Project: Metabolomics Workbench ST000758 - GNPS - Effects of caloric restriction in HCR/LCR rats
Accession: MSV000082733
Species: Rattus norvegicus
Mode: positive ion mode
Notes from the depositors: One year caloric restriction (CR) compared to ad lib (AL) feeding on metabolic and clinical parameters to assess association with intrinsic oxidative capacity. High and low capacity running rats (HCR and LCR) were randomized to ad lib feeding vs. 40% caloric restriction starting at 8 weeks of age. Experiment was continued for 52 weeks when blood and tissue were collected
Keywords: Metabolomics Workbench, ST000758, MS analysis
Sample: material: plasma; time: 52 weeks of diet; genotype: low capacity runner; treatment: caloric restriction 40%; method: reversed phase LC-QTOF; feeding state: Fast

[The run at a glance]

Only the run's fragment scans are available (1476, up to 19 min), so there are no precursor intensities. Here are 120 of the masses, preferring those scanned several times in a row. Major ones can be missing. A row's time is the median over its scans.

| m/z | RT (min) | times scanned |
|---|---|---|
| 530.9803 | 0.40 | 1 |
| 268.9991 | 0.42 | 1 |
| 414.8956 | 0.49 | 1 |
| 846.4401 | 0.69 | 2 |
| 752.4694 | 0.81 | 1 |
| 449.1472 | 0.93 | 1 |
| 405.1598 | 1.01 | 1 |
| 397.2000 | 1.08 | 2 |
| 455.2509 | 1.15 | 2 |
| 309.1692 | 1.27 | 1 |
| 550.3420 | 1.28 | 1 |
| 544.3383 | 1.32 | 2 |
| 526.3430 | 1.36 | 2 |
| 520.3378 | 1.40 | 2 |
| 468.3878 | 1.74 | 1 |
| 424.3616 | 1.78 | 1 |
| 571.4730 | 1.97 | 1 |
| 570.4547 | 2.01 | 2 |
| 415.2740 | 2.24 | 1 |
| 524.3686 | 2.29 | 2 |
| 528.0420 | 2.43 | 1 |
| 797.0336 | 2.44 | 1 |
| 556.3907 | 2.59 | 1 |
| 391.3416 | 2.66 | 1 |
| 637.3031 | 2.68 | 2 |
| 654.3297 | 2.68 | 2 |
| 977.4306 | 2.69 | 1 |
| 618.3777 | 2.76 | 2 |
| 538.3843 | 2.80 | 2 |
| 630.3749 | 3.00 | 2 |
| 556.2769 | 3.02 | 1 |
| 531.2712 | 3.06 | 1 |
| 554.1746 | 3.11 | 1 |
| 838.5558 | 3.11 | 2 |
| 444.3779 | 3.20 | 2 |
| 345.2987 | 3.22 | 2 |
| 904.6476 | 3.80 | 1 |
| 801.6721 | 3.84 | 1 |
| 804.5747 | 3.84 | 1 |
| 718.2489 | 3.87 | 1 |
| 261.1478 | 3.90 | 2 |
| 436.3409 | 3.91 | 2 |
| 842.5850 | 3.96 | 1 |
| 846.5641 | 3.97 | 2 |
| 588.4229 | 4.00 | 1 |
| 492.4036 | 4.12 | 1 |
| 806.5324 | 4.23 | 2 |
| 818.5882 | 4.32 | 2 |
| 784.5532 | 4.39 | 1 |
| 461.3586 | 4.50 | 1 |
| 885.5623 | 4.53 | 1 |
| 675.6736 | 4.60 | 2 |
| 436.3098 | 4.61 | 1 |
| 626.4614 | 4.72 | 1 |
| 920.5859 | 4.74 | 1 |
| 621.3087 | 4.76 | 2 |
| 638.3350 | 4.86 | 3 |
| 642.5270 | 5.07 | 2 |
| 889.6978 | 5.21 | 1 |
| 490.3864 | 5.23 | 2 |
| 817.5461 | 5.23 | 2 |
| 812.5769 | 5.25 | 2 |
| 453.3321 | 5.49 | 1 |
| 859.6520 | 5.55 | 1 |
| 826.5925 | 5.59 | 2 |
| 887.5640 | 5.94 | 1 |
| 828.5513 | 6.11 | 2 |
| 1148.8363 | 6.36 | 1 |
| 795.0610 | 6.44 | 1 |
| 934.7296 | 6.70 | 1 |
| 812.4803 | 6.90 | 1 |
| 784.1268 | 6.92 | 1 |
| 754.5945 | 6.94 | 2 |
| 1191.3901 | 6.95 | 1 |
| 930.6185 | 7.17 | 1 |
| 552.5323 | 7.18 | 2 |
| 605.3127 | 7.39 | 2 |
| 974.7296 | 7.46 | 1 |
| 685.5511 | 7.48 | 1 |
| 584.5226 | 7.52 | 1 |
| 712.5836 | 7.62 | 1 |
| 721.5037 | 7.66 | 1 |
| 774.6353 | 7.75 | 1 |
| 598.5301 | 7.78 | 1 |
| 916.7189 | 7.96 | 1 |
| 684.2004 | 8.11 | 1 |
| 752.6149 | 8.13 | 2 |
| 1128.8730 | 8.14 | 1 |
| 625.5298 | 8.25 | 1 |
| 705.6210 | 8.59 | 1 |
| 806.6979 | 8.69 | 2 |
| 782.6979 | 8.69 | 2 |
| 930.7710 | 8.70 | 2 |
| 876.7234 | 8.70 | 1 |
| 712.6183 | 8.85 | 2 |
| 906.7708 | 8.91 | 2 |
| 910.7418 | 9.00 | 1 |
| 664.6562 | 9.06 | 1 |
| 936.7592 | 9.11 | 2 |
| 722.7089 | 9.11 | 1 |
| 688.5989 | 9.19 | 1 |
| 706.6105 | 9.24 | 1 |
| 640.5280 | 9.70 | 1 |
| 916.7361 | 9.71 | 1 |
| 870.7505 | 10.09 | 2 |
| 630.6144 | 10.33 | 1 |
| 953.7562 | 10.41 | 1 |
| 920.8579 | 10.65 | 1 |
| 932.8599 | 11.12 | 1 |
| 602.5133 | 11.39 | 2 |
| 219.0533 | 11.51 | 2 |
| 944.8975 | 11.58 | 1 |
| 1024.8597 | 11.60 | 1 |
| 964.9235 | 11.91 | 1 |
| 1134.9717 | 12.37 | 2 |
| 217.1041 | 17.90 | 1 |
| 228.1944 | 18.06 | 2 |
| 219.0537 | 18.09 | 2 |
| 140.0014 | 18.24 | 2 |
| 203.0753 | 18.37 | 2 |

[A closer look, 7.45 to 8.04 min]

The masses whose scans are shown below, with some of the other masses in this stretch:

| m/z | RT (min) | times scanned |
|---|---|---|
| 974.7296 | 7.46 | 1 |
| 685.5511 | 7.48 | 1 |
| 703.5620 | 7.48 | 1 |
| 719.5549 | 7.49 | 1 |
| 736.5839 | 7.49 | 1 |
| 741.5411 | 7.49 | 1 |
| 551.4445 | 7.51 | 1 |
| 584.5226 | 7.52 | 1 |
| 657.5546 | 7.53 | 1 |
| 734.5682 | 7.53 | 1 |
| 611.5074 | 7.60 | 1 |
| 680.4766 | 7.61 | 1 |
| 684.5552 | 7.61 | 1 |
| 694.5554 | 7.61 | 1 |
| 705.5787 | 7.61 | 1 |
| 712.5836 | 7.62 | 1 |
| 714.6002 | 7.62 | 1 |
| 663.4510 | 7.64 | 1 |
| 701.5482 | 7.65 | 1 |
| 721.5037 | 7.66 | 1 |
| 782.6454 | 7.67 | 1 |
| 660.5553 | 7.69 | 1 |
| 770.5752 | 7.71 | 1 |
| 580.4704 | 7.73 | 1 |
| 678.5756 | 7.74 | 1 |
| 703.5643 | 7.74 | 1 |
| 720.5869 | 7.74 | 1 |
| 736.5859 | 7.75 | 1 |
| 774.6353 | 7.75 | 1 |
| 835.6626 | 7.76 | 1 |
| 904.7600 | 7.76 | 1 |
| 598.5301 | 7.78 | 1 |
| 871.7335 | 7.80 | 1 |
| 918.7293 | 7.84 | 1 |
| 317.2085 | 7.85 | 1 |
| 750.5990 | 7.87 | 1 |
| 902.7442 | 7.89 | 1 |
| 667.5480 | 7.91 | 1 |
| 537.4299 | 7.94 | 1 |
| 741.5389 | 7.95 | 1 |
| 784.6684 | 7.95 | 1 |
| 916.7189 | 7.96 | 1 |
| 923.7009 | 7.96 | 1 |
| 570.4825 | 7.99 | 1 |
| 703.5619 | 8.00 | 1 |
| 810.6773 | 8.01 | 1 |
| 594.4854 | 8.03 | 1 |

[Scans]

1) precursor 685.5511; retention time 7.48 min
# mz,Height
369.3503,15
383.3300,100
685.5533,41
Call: Ion formula probably C47H73O3+. Another ion of the same compound would help confirm this.
Peak formulas, by exact mass: 369.3503 C27H45+ | 383.3300 C27H43O+ | 685.5533 C47H73O3+ precursor

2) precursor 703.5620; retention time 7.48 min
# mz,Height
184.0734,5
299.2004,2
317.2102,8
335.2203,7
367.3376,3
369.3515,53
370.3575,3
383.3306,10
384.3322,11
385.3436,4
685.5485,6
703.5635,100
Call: Ion formula probably C47H75O4+. Class: Steroids and steroid derivatives.
Peak formulas, by exact mass: 299.2004 C20H27O2+ | 317.2102 C20H29O3+ | 335.2203 C20H31O4+ | 367.3376 C27H43+ | 369.3515 C27H45+ | 383.3306 C27H43O+ | 385.3436 C27H45O+ | 703.5635 C47H75O4+ precursor

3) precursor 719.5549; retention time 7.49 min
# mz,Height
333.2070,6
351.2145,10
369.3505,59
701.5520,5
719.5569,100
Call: C47H75O5+; most likely C47H74O5 as [M+H]+. No structure assigned. Class: Steroids and steroid derivatives.
Peak formulas, by exact mass: 333.2070 C20H29O4+ | 351.2145 C20H31O5+ | 369.3505 C27H45+ | 701.5520 C47H73O4+ loss of H2O | 719.5569 C47H75O5+ precursor

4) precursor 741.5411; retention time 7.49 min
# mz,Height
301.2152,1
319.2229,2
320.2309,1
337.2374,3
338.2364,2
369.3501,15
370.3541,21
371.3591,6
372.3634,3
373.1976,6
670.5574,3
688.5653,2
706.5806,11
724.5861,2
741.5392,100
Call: Comes out with scan 3, and the two masses fit one molecule, C47H74O5, as [M+H]+ there and [M+Na]+ here. So this ion is probably C47H74NaO5+.
Peak formulas, by exact mass: 319.2229 C18H32NaO3+ | 741.5392 C47H74NaO5+ precursor

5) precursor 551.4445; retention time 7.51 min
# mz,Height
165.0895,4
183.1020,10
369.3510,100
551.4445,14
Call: Likely the lipid CE 10:3;O (C37H58O3, [M+H]+).
Peak formulas, by exact mass: 183.1020 C10H15O3+ | 369.3510 C27H45+ | 551.4445 C37H59O3+ precursor

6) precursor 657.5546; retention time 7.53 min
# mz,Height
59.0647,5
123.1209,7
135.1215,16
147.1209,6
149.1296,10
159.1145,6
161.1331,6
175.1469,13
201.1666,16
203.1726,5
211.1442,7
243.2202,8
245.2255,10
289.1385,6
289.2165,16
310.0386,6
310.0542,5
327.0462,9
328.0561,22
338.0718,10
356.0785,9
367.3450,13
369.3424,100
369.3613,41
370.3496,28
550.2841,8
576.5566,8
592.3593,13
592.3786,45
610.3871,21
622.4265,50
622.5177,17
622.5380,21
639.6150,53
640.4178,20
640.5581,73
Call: Losses from the precursor: H2O + NH3 to 622.5177. Fragments with one fitting formula: 161.1331 C12H17+.

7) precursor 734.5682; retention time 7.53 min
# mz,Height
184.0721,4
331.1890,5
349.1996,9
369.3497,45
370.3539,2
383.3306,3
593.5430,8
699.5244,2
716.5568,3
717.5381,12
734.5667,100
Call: Ranked ion formulas (unconfirmed): C42H76N3O7+, score 0.26.

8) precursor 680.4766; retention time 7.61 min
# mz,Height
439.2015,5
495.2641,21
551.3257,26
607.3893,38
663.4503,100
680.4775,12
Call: Likely Tris(2,4-di-tert-butylphenyl)phosphate, CC(C)(C)c1ccc(OP(=O)(Oc2ccc(C(C)(C)C)cc2C(C)(C)C)Oc2ccc(C(C)(C)C)cc2C(C)(C)C)c(C(C)(C)C)c1 or a close isomer (C42H63O4P, [M+NH4]+). Class: Organic phosphoric acids and derivatives.
Peak formulas, by exact mass: 439.2015 C26H32O4P+ | 495.2641 C30H40O4P+ | 551.3257 C34H48O4P+ | 607.3893 C38H56O4P+ loss of C4H11N | 663.4503 C42H64O4P+ loss of NH3 | 680.4775 C42H67NO4P+ precursor
Possible structures for C42H63O4P [M+NH4]+ (probability): 0.36 Tris(2,4-di-tert-butylphenyl)phosphate, CC(C)(C)c1ccc(OP(=O)(Oc2ccc(C(C)(C)C)cc2C(C)(C)C)Oc2ccc(C(C)(C)C)cc2C(C)(C)C)c(C(C)(C)C)c1 | 0.04 tris(3,5-ditert-butylphenyl) phosphate, CC(C)(C)c1cc(OP(=O)(Oc2cc(C(C)(C)C)cc(C(C)(C)C)c2)Oc2cc(C(C)(C)C)cc(C(C)(C)C)c2)cc(C(C)(C)C)c1 | 0.60 not listed

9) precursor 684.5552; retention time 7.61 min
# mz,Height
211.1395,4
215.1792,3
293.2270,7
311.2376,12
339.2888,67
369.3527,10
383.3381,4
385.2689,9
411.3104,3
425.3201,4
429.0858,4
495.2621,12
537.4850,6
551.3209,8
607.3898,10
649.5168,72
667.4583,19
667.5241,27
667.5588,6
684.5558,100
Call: C43H74NO5+; most likely C43H70O5 as [M+NH4]+. No structure assigned. Class: Glycerolipids.
Peak formulas, by exact mass: 215.1792 C16H23+ | 293.2270 C22H29+ | 311.2376 C22H31O+ | 339.2888 C21H39O3+ | 369.3527 C27H45+ | 411.3104 C24H43O5+ | 537.4850 C34H65O4+ | 649.5168 C43H69O4+ loss of H2O + NH3 | 667.5241 C43H71O5+ loss of NH3 | 684.5558 C43H74NO5+ precursor

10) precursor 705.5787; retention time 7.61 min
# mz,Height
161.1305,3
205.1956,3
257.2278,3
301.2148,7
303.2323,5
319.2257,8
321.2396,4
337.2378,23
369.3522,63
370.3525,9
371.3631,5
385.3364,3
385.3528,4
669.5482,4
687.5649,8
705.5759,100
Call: Ion formula C47H77O4+; adduct and structure open. Class: Steroids and steroid derivatives.
Peak formulas, by exact mass: 205.1956 C15H25+ | 257.2278 C19H29+ | 301.2148 C20H29O2+ | 303.2323 C20H31O2+ | 319.2257 C20H31O3+ | 337.2378 C20H33O4+ | 369.3522 C27H45+ | 705.5759 C47H77O4+ precursor

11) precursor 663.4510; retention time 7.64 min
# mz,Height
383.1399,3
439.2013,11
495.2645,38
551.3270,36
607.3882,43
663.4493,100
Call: Elutes with scan 8, and the two masses fit one molecule, C42H63O4P, as [M+NH4]+ there and [M+H]+ here. Putatively Tris(2,4-di-tert-butylphenyl)phosphate (C42H63O4P, [M+H]+): CC(C)(C)c1ccc(OP(=O)(Oc2ccc(C(C)(C)C)cc2C(C)(C)C)Oc2ccc(C(C)(C)C)cc2C(C)(C)C)c(C(C)(C)C)c1 Regioisomers cannot be ruled out by MS2. Compound class: Organic phosphoric acids and derivatives.
Peak formulas, by exact mass: 383.1399 C22H24O4P+ | 439.2013 C26H32O4P+ | 495.2645 C30H40O4P+ | 551.3270 C34H48O4P+ | 607.3882 C38H56O4P+ loss of C4H8 | 663.4493 C42H64O4P+ precursor

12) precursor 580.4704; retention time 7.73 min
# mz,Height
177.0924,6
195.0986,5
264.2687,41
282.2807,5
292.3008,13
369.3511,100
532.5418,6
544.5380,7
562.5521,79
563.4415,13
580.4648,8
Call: Ion formula C38H62NO3+; adduct and structure open. Class: Steroids and steroid derivatives.
Peak formulas, by exact mass: 177.0924 C11H13O2+ | 264.2687 C18H34N+ | 282.2807 C18H36NO+ | 292.3008 C20H38N+ | 369.3511 C27H45+ | 563.4415 C38H59O3+ loss of NH3

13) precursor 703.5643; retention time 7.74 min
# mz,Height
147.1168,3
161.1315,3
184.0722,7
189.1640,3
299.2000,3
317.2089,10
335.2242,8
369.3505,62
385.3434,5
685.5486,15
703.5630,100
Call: Ion formula C47H75O4+; adduct and structure open. Class: Steroids and steroid derivatives.
Peak formulas, by exact mass: 147.1168 C11H15+ | 161.1315 C12H17+ | 189.1640 C14H21+ | 299.2000 C20H27O2+ | 317.2089 C20H29O3+ | 335.2242 C20H31O4+ | 369.3505 C27H45+ | 385.3434 C27H45O+ | 703.5630 C47H75O4+ precursor

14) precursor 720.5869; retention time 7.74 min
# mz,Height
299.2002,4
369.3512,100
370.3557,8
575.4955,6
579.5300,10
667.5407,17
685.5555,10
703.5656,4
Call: [M+NH4]+ of C47H74O4; best candidate, uncertain: CCCCCC(O)C=CC1C(=O)C=CC1CC=CCCCC(=O)OC1CCC2(C)C(=CCC3C2CCC2(C)C(C(C)CCCC(C)C)CCC32)C1. Class: Steroids and steroid derivatives.
Peak formulas, by exact mass: 299.2002 C20H27O2+ | 369.3512 C27H45+ | 579.5300 C37H71O4+ | 667.5407 C47H71O2+ loss of 2 H2O + NH3 | 685.5555 C47H73O3+ loss of H2O + NH3 | 703.5656 C47H75O4+ loss of NH3
Possible structures for C47H74O4 [M+NH4]+ (probability): 0.63 CCCCCC(O)C=CC1C(=O)C=CC1CC=CCCCC(=O)OC1CCC2(C)C(=CCC3C2CCC2(C)C(C(C)CCCC(C)C)CCC32)C1 | 0.37 not listed

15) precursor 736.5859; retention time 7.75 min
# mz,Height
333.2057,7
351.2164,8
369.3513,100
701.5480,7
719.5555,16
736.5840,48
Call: C47H78NO5+; most likely C47H74O5 as [M+NH4]+. No structure assigned. Class: Steroids and steroid derivatives.
Peak formulas, by exact mass: 333.2057 C20H29O4+ | 351.2164 C20H31O5+ | 369.3513 C27H45+ | 701.5480 C47H73O4+ loss of H2O + NH3 | 719.5555 C47H75O5+ loss of NH3 | 736.5840 C47H78NO5+ precursor

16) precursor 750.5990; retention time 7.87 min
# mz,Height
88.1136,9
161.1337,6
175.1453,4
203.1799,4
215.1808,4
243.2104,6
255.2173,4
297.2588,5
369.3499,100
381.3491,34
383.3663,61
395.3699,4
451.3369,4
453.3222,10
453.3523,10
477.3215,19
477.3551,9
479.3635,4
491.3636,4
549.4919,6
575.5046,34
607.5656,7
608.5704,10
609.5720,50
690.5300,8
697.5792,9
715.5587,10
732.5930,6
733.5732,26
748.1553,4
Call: Ranked ion formulas (unconfirmed): C48H80NO5+, score 0.69. Under C48H80NO5+: assigned product ions: 733.5732 C48H77O5+, 732.5930 C48H78NO4+, 697.5792 C45H77O5+, 607.5656 C39H75O4+, 575.5046 C37H67O4+, 477.3551 C29H49O5+, 395.3699 C29H47+, 383.3663 C28H47+, 381.3491 C28H45+, 369.3499 C27H45+, 297.2588 C22H33+, 243.2104 C18H27+, 215.1808 C16H23+, 203.1799 C15H23+, 161.1337 C12H17+. Losses from the precursor: NH3 to 733.5732.

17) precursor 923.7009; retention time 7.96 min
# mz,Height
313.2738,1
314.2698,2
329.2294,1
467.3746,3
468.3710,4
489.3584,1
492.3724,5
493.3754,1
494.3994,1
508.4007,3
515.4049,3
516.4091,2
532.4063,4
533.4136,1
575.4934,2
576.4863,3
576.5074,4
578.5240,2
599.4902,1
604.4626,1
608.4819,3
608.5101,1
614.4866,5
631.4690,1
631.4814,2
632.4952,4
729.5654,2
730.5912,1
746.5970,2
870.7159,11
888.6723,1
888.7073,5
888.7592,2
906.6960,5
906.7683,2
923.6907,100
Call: Ion formula probably C48H100NaO14+. Another ion of the same compound would help confirm this.

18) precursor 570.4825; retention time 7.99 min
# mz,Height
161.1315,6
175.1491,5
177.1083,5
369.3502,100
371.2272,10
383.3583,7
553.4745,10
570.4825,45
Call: Ion formula C35H65NNaO3+; adduct and structure open. Another ion of the same compound would help confirm this.
Peak formulas, by exact mass: 161.1315 C12H17+ | 175.1491 C13H19+ | 570.4825 C35H65NNaO3+ precursor

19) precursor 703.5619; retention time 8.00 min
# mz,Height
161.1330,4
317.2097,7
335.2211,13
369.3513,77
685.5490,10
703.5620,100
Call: Lipid CE 18:2;O2 (C45H76O4, [M+Na]+); chains and positions are not fixed. Another ion of the same compound would help confirm this.
Peak formulas, by exact mass: 161.1330 C12H17+ | 685.5490 C45H74NaO3+ loss of H2O | 703.5620 C45H76NaO4+ precursor

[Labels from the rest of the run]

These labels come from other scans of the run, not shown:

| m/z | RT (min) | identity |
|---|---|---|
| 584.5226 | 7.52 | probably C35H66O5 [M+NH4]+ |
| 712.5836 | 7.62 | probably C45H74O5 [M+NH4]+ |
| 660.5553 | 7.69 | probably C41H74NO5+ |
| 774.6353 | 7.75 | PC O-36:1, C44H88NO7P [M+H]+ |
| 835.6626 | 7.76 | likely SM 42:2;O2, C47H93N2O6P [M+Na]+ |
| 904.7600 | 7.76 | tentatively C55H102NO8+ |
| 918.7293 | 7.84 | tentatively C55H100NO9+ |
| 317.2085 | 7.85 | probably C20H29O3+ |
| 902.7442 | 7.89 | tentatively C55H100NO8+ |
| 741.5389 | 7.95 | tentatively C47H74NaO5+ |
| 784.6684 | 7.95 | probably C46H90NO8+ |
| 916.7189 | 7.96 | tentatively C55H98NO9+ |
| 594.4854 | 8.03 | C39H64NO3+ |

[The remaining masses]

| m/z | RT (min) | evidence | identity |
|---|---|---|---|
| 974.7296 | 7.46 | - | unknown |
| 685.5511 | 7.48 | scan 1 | tentatively C47H73O3+ |
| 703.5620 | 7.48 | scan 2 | tentatively C47H75O4+ |
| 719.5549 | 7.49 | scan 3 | probably C47H74O5 [M+H]+ |
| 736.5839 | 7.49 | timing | probably [M+NH4]+ of the molecule that gives 719.5549 (C47H74O5) |
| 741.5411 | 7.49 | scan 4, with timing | probably [M+Na]+ of the molecule that gives 719.5549 (C47H74O5) |
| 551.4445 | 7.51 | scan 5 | likely CE 10:3;O, C37H58O3 [M+H]+ |
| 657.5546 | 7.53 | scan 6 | unknown |
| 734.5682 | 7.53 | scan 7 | unknown |
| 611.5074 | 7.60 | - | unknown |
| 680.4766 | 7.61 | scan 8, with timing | probably [M+NH4]+ of the molecule that gives 663.4510 (putatively Tris(2,4-di-tert-butylphenyl)phosphate), usually a lab contaminant |
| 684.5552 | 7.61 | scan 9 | probably C43H70O5 [M+NH4]+ |
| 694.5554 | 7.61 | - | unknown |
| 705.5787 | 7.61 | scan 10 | C47H77O4+ |
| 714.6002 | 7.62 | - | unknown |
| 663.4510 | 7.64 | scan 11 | putatively Tris(2,4-di-tert-butylphenyl)phosphate, C42H63O4P [M+H]+, usually a lab contaminant |
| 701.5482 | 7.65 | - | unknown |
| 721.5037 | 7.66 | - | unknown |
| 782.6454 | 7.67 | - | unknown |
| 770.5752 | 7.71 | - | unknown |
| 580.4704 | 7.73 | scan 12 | C38H62NO3+ |
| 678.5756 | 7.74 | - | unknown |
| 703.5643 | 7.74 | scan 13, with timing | probably [M+H]+ of the molecule that gives 720.5869 (C47H74O4) |
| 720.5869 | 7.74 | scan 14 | tentatively CCCCCC(O)C=CC1C(=O)C=CC1CC=CCCCC(=O)OC1CCC2(C)C(=CCC3C2CCC2(C)C(C(C)CCCC(C)C)CCC32)C1, C47H74O4 [M+NH4]+ |
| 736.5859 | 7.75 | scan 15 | probably C47H74O5 [M+NH4]+ |
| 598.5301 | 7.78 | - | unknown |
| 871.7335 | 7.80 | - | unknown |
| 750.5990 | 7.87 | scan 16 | unknown |
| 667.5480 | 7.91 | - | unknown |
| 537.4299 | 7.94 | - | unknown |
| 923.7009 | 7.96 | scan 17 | tentatively C48H100NaO14+ |
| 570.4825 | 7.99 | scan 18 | probably C35H65NNaO3+ |
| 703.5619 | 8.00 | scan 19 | likely CE 18:2;O2, C45H76O4 [M+Na]+ |
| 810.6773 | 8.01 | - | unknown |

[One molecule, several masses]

- At 7.49 min, 3 masses probably come from one molecule, C47H74O5: 719.5549 [M+H]+, 741.5411 [M+Na]+ and 736.5839 [M+NH4]+.
- At 7.64 min, 2 masses probably come from one molecule, putatively Tris(2,4-di-tert-butylphenyl)phosphate (C42H63O4P), usually a lab contaminant: 663.4510 [M+H]+ and 680.4766 [M+NH4]+.
- At 7.74 min, 2 masses probably come from one molecule, tentatively CCCCCC(O)C=CC1C(=O)C=CC1CC=CCCCC(=O)OC1CCC2(C)C(=CCC3C2CCC2(C)C(C(C)CCCC(C)C)CCC32)C1 (C47H74O4): 720.5869 [M+NH4]+ and 703.5643 [M+H]+.